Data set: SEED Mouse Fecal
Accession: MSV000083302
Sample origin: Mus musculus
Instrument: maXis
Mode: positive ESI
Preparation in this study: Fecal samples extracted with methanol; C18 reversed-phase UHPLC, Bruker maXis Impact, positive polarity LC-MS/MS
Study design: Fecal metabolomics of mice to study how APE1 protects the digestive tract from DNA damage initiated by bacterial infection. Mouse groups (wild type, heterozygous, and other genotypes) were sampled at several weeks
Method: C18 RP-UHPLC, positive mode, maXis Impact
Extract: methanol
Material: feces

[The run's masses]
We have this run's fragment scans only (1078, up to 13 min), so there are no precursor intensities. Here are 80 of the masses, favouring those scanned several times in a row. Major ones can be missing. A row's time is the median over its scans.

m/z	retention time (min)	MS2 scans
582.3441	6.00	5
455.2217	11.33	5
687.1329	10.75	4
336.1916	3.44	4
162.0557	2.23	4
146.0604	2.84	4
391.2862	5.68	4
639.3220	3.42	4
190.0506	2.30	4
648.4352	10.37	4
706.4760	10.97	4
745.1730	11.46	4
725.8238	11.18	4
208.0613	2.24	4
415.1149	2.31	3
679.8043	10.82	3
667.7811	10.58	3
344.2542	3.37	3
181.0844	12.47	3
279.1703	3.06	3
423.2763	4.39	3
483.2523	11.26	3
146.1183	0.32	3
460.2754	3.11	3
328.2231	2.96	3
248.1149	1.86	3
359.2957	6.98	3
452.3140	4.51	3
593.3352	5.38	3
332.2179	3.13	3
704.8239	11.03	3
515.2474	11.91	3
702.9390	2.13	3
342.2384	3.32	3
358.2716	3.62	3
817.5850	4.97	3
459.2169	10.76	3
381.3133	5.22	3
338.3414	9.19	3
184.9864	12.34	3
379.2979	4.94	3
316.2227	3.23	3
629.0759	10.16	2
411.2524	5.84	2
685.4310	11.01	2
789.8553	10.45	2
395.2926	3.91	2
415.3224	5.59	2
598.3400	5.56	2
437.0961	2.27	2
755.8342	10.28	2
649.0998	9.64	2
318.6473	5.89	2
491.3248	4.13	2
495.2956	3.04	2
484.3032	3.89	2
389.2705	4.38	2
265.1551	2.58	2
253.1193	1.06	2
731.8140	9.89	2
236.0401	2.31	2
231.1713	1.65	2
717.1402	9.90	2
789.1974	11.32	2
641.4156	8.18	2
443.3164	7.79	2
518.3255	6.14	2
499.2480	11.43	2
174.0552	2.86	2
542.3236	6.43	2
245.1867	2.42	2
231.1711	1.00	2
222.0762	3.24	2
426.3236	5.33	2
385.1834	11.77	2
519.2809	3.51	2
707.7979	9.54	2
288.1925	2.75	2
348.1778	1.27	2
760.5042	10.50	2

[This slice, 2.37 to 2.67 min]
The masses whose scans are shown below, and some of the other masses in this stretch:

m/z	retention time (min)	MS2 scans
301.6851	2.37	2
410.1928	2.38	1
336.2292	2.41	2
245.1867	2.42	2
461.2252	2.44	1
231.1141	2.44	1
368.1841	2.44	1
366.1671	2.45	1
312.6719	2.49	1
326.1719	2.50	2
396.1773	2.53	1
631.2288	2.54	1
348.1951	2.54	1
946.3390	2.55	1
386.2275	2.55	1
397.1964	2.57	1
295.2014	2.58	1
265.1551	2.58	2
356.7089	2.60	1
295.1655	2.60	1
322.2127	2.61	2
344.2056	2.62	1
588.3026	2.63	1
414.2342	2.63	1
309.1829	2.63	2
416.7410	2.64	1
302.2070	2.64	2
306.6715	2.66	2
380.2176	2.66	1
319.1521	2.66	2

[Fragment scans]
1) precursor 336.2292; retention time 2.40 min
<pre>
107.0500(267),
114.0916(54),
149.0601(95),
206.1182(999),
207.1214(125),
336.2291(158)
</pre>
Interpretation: Likely formula C18H29N3O3 ([M+H]+, ion C18H30N3O3+).
Annotated peaks: m/z 107.0500 C7H7O+; m/z 114.0916 C6H12NO+; m/z 149.0601 C9H9O2+ (loss of C9H21N3O); m/z 206.1182 C12H16NO2+ (loss of C6H14N2O); m/z 336.2291 C18H30N3O3+ (precursor)
Chance of each structure for C18H29N3O3 [M+H]+: CC(=O)NCCCCNCCCNC(=O)CCc1ccc(O)cc1 (in silico) 22%; not listed 78%

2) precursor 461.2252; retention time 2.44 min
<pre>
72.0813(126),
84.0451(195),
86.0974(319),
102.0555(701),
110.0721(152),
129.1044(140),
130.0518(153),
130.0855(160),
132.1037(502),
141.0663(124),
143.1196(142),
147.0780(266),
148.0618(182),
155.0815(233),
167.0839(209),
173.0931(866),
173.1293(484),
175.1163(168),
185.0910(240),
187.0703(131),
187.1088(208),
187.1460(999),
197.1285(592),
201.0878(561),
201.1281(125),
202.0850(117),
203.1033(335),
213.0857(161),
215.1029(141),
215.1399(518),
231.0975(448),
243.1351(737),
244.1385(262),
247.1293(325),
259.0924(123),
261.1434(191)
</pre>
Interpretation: Likely formula C19H32N4O9 ([M+H]+, ion C19H33N4O9+). Class: Polypeptides.
Annotated peaks: m/z 72.0813 C4H10N+; m/z 84.0451 C4H6NO+; m/z 86.0974 C5H12N+; m/z 102.0555 C4H8NO2+; m/z 110.0721 C5H8N3+; m/z 130.0518 C5H8NO3+; m/z 132.1037 C6H14NO2+; m/z 141.0663 C6H9N2O2+; m/z 143.1196 C7H15N2O+; m/z 147.0780 C5H11N2O3+; m/z 148.0618 C5H10NO4+; m/z 173.0931 C7H13N2O3+; m/z 173.1293 C8H17N2O2+; m/z 187.1088 C8H15N2O3+; m/z 187.1460 C9H19N2O2+; m/z 201.0878 C8H13N2O4+; m/z 201.1281 C14H17O+; m/z 203.1033 C8H15N2O4+; m/z 215.1029 C9H15N2O4+; m/z 215.1399 C10H19N2O3+; m/z 243.1351 C11H19N2O4+; m/z 247.1293 C10H19N2O5+

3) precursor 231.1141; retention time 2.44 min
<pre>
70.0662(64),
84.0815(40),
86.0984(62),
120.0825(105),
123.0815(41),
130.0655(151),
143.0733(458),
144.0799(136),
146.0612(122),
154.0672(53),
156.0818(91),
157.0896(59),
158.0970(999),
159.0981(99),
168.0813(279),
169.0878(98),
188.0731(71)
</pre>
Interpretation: [M+H]+ of C13H14N2O2. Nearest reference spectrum Tetrahydroharman-3-carboxylic acid, N1C(C(=O)O)Cc2c([nH]c3ccccc23)C1C; the fit is partial, so an isomer is as likely.
Annotated peaks: m/z 130.0655 C9H8N+ (loss of C4H7NO2); m/z 143.0733 C10H9N+•; m/z 146.0612 C9H8NO+ (loss of C4H7NO); m/z 154.0672 C11H8N+ (loss of C2H7NO2); m/z 156.0818 C11H10N+ (loss of C2H5NO2); m/z 158.0970 C11H12N+ (loss of C2H3NO2); m/z 168.0813 C12H10N+ (loss of CH5NO2); m/z 188.0731 C11H10NO2+ (loss of C2H5N)

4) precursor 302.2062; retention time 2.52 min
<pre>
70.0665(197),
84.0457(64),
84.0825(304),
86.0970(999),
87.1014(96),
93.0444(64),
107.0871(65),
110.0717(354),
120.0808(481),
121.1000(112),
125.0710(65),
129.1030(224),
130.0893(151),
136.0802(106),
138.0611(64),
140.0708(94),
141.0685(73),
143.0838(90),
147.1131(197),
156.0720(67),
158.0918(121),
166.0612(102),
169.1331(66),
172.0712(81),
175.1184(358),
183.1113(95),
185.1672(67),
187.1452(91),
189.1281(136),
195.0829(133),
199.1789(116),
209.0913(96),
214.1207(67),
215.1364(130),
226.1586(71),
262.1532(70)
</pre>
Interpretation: By mass alone: 147.1131 C6H15N2O2+, 110.0717 C5H8N3+, 86.0970 C5H12N+, 84.0825 C5H10N+, 84.0457 C4H6NO+, 70.0665 C4H8N+. Commonly read as 110.0717 (histidine immonium), 86.0970 (leucine or isoleucine immonium), 84.0825 (lysine or pipecolate immonium), though other structures fit.

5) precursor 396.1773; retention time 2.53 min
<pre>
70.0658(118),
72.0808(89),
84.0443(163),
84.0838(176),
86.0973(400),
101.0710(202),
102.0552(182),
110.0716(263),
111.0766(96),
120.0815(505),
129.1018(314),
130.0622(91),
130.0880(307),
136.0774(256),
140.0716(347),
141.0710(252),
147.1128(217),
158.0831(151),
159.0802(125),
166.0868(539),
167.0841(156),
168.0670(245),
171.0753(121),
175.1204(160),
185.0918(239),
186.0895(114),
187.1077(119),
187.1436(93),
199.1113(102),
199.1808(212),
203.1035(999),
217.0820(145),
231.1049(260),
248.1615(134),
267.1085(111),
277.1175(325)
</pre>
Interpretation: Likely formula C18H25N3O7 ([M+H]+, ion C18H26N3O7+).
Annotated peaks: m/z 70.0658 C4H8N+; m/z 72.0808 C4H10N+; m/z 84.0443 C4H6NO+; m/z 86.0973 C5H12N+; m/z 101.0710 C4H9N2O+; m/z 102.0552 C4H8NO2+; m/z 110.0716 C5H8N3+; m/z 120.0815 C8H10N+; m/z 130.0622 C4H8N3O2+; m/z 130.0880 C6H12NO2+; m/z 136.0774 C8H10NO+; m/z 140.0716 C7H10NO2+; m/z 141.0710 C11H9+; m/z 147.1128 C6H15N2O2+; m/z 158.0831 C7H12NO3+; m/z 159.0802 C9H9N3+•; m/z 166.0868 C9H12NO2+; m/z 168.0670 C8H10NO3+; m/z 186.0895 C7H12N3O3+; m/z 199.1113 C12H13N3+•; m/z 203.1035 C8H15N2O4+ (loss of C10H11NO3); m/z 217.0820 C8H13N2O5+ (loss of C10H13NO2); m/z 231.1049 C17H13N+•; m/z 248.1615 C10H22N3O4+ (loss of C8H4O3)

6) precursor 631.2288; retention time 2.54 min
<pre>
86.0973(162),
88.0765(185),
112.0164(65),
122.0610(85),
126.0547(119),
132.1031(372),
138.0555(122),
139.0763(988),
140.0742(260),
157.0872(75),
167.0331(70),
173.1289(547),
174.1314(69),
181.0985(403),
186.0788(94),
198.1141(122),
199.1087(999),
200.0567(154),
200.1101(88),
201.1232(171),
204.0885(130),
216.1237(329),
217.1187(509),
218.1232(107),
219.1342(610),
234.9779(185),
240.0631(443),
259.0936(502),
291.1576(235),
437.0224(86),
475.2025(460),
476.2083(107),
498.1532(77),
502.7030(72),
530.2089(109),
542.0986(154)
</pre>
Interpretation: Ranked ion formulas (unconfirmed): C32H36N2NaO10+, score 0.08. By mass alone: 88.0765 C4H10NO+, 86.0973 C5H12N+. Commonly read as 86.0973 (leucine or isoleucine immonium), though other structures fit.

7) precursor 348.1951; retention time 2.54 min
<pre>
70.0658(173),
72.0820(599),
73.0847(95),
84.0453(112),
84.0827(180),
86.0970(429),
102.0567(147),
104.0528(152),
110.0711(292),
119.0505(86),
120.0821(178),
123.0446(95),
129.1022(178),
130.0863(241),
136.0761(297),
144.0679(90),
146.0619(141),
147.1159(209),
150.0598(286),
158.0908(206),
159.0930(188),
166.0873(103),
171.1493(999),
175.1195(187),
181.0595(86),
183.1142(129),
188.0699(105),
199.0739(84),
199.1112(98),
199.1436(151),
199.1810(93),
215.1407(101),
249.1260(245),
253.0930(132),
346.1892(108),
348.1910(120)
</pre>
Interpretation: Likely formula C15H29N3O4S ([M+H]+, ion C15H30N3O4S+).
Annotated peaks: m/z 70.0658 C4H8N+; m/z 72.0820 C4H10N+; m/z 84.0453 C4H6NO+; m/z 86.0970 C5H12N+; m/z 102.0567 C4H8NO2+; m/z 104.0528 C4H10NS+; m/z 110.0711 C5H8N3+; m/z 119.0505 C8H7O+; m/z 120.0821 C8H10N+; m/z 123.0446 C7H7O2+; m/z 129.1022 C6H13N2O+; m/z 130.0863 C6H12NO2+; m/z 136.0761 C8H10NO+; m/z 146.0619 C9H8NO+; m/z 150.0598 C5H12NO2S+ (loss of C10H18N2O2); m/z 159.0930 C10H11N2+; m/z 166.0873 C9H12NO2+; m/z 171.1493 C9H19N2O+ (loss of C6H11NO3S); m/z 183.1142 C9H15N2O2+ (loss of C6H15NO2S); m/z 199.0739 C8H11N2O4+; m/z 199.1810 C11H23N2O+ (loss of C4H7NO3S); m/z 215.1407 C10H19N2O3+ (loss of C5H11NOS)
Chance of each structure for C15H29N3O4S [M+H]+: Val-Val-Met, CSCCC(NC(=O)C(NC(=O)C(N)C(C)C)C(C)C)C(=O)O 47%; not listed 53%

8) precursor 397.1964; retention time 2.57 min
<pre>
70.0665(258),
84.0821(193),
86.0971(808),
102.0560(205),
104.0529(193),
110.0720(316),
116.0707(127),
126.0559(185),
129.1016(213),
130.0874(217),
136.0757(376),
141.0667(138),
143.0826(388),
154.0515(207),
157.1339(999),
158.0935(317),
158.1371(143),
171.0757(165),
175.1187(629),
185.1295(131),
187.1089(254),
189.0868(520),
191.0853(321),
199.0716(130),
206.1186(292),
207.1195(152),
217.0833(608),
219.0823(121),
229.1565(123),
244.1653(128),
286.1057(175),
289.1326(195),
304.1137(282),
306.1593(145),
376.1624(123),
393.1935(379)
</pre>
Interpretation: By mass alone: 154.0515 C7H8NO3+, 141.0667 C6H9N2O2+, 116.0707 C5H10NO2+, 102.0560 C4H8NO2+, 86.0971 C5H12N+, 84.0821 C5H10N+, 70.0665 C4H8N+. Commonly read as 86.0971 (leucine or isoleucine immonium), 84.0821 (lysine or pipecolate immonium), 70.0665 (proline immonium), though other structures fit.

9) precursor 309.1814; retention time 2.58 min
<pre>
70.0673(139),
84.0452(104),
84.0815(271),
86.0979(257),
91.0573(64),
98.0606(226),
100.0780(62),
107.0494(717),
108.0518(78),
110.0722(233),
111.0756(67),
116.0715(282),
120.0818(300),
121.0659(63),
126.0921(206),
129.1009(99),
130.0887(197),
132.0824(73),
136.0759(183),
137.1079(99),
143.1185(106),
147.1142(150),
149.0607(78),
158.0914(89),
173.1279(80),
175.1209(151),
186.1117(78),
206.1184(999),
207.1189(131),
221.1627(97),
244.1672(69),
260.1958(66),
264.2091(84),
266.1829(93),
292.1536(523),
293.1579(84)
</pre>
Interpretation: The ion is C16H25N2O4+.
Annotated peaks: m/z 84.0452 C4H6NO+; m/z 84.0815 C5H10N+; m/z 86.0979 C5H12N+; m/z 98.0606 C5H8NO+; m/z 107.0494 C7H7O+; m/z 116.0715 C5H10NO2+ (loss of C11H15NO2); m/z 120.0818 C8H10N+ (loss of C8H15NO4); m/z 121.0659 C8H9O+ (loss of C8H16N2O3); m/z 126.0921 C7H12NO+ (loss of C9H13NO3); m/z 132.0824 C9H10N+ (loss of C7H15NO4); m/z 136.0759 C8H10NO+ (loss of C8H15NO3); m/z 137.1079 C8H13N2+ (loss of C8H12O4); m/z 143.1185 C7H15N2O+ (loss of C9H10O3); m/z 147.1142 C6H15N2O2+ (loss of C10H10O2); m/z 149.0607 C9H9O2+ (loss of C7H16N2O2); m/z 206.1184 C12H16NO2+ (loss of C4H9NO2)
Chance of each structure for C16H24N2O4 [M+H]+: NCCCN(CCCC(=O)O)C(=O)CCc1ccc(O)cc1 (in silico) 15%; not listed 85%

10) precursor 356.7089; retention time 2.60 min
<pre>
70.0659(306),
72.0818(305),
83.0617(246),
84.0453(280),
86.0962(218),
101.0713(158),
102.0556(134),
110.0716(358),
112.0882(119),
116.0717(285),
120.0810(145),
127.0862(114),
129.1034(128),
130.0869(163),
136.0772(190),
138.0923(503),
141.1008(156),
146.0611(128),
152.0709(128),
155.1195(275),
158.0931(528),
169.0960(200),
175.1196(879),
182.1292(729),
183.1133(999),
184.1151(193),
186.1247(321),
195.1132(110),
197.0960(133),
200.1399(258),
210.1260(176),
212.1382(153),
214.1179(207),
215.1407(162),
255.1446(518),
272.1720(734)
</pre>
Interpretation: By mass alone: 155.1195 C8H15N2O+, 136.0772 C8H10NO+, 120.0810 C8H10N+, 116.0717 C5H10NO2+, 110.0716 C5H8N3+, 102.0556 C4H8NO2+, 101.0713 C4H9N2O+, 86.0962 C5H12N+, 84.0453 C4H6NO+, 83.0617 C4H7N2+, 72.0818 C4H10N+, 70.0659 C4H8N+. Commonly read as 136.0772 (tyrosine immonium), 110.0716 (histidine immonium), 86.0962 (leucine or isoleucine immonium), though other structures fit.

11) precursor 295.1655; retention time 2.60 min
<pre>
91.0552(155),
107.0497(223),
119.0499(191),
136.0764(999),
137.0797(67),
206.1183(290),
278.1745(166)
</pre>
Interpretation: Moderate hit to H-Tyr-Ile-OH, C(C)C(C)C(NC(=O)C(N)Cc1ccc(O)cc1)C(=O)O; C15H22N2O4 as [M+H]+. The formula is firmer than the structure. The spectrum does not separate it from H-Tyr-Leu-OH (CC(C)CC(NC(=O)C(N)Cc1ccc(O)cc1)C(=O)O).
Annotated peaks: m/z 91.0552 C7H7+; m/z 107.0497 C7H7O+ (loss of C8H16N2O3); m/z 119.0499 C8H7O+ (loss of C7H16N2O3); m/z 136.0764 C8H10NO+ (loss of C7H13NO3)

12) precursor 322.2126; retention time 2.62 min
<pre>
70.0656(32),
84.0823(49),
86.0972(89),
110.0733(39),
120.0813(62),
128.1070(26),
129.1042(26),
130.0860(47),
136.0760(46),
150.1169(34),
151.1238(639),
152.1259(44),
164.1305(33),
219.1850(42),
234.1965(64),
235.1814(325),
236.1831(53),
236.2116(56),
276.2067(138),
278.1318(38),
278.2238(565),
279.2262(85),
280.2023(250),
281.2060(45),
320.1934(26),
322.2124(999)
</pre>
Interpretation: Best ion formula, uncertain: C17H28N3O3+. A better scan would help confirm this.
Annotated peaks: m/z 70.0656 C4H8N+; m/z 84.0823 C5H10N+; m/z 86.0972 C5H12N+; m/z 120.0813 C8H10N+; m/z 128.1070 C7H14NO+ (loss of C10H14N2O2); m/z 129.1042 C6H13N2O+ (loss of C11H15NO2); m/z 136.0760 C8H10NO+ (loss of C9H18N2O2); m/z 151.1238 C9H15N2+ (loss of C8H13NO3); m/z 235.1814 C14H23N2O+ (loss of C3H5NO2); m/z 278.2238 C16H28N3O+ (loss of CO2); m/z 280.2023 C15H26N3O2+ (loss of C2H2O); m/z 322.2124 C17H28N3O3+ (precursor)

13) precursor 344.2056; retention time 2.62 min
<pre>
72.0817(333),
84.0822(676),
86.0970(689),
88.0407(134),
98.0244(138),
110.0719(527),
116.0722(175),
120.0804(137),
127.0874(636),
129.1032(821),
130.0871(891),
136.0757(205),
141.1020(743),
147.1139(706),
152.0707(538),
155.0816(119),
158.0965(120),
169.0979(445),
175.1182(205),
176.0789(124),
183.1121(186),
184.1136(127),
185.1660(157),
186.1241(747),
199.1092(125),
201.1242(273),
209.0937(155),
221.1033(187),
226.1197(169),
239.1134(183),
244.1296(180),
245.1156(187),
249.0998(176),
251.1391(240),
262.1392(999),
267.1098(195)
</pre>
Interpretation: By mass alone: 116.0722 C5H10NO2+, 98.0244 C4H4NO2+, 88.0407 C3H6NO2+, 86.0970 C5H12N+, 84.0822 C5H10N+, 72.0817 C4H10N+. Commonly read as 86.0970 (leucine or isoleucine immonium), 84.0822 (lysine or pipecolate immonium), though other structures fit.

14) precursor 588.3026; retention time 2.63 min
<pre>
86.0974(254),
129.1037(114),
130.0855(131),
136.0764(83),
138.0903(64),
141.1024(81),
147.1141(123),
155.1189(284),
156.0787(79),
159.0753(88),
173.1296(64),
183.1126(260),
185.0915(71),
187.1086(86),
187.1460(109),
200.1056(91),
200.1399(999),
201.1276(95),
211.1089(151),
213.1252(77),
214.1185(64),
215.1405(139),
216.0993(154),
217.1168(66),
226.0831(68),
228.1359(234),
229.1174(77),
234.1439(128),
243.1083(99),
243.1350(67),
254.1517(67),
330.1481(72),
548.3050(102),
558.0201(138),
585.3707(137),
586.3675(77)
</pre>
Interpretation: By mass alone: 129.1037 C6H13N2O+, 86.0974 C5H12N+. Commonly read as 86.0974 (leucine or isoleucine immonium), though other structures fit.

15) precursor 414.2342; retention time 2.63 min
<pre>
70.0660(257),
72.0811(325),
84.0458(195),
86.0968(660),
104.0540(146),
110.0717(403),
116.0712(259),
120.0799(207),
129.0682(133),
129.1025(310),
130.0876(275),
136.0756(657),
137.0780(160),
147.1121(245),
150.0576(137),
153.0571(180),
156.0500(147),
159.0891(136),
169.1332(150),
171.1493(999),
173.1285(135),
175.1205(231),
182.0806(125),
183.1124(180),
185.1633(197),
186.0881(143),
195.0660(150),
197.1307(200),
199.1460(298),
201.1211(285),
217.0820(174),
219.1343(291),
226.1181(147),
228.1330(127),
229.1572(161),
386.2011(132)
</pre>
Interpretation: By mass alone: 130.0876 C6H12NO2+, 116.0712 C5H10NO2+, 110.0717 C5H8N3+, 86.0968 C5H12N+, 84.0458 C4H6NO+, 72.0811 C4H10N+, 70.0660 C4H8N+. Commonly read as 110.0717 (histidine immonium), 86.0968 (leucine or isoleucine immonium), 84.0458 (glutamate or glutamine fragment), though other structures fit.

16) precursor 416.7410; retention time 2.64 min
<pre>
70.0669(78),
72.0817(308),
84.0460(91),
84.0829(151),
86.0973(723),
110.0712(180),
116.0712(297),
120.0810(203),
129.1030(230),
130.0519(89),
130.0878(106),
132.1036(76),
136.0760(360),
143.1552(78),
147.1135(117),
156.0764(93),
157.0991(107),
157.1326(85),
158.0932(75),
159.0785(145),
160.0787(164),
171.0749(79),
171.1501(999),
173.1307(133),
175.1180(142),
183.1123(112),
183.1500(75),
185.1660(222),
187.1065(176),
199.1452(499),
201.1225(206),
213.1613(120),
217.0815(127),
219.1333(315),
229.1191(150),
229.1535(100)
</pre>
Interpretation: By mass alone: 158.0932 C6H12N3O2+, 147.1135 C6H15N2O2+, 143.1552 C8H19N2+, 132.1036 C6H14NO2+, 130.0878 C6H12NO2+, 120.0810 C8H10N+, 116.0712 C5H10NO2+, 86.0973 C5H12N+, 84.0460 C4H6NO+, 72.0817 C4H10N+. Commonly read as 120.0810 (phenylalanine immonium), 86.0973 (leucine or isoleucine immonium), though other structures fit.

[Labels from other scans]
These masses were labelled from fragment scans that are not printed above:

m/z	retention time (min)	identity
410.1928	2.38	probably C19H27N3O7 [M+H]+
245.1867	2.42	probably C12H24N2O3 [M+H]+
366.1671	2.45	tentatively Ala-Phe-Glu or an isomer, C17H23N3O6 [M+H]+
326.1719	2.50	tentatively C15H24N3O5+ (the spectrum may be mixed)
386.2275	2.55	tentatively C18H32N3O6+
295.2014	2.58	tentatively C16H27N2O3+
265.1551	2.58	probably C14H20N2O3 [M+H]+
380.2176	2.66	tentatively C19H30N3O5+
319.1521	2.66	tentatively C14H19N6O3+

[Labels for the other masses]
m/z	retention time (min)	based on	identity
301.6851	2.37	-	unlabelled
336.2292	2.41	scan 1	probably C18H29N3O3 [M+H]+
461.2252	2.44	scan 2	probably C19H32N4O9 [M+H]+
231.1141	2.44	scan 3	tentatively Tetrahydroharman-3-carboxylic acid or an isomer, C13H14N2O2 [M+H]+
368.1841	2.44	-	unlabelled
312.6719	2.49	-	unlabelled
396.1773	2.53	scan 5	probably C18H25N3O7 [M+H]+
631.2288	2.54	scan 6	unlabelled
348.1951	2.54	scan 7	probably C15H29N3O4S [M+H]+
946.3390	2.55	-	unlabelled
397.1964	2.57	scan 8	unlabelled
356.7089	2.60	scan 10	unlabelled
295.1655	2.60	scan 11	tentatively H-Tyr-Ile-OH or an isomer, C15H22N2O4 [M+H]+
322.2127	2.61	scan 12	tentatively C17H28N3O3+
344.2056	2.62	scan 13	unlabelled
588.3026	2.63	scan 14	unlabelled
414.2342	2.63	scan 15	unlabelled
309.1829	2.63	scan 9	C16H25N2O4+
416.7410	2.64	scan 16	unlabelled
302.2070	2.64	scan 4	unlabelled
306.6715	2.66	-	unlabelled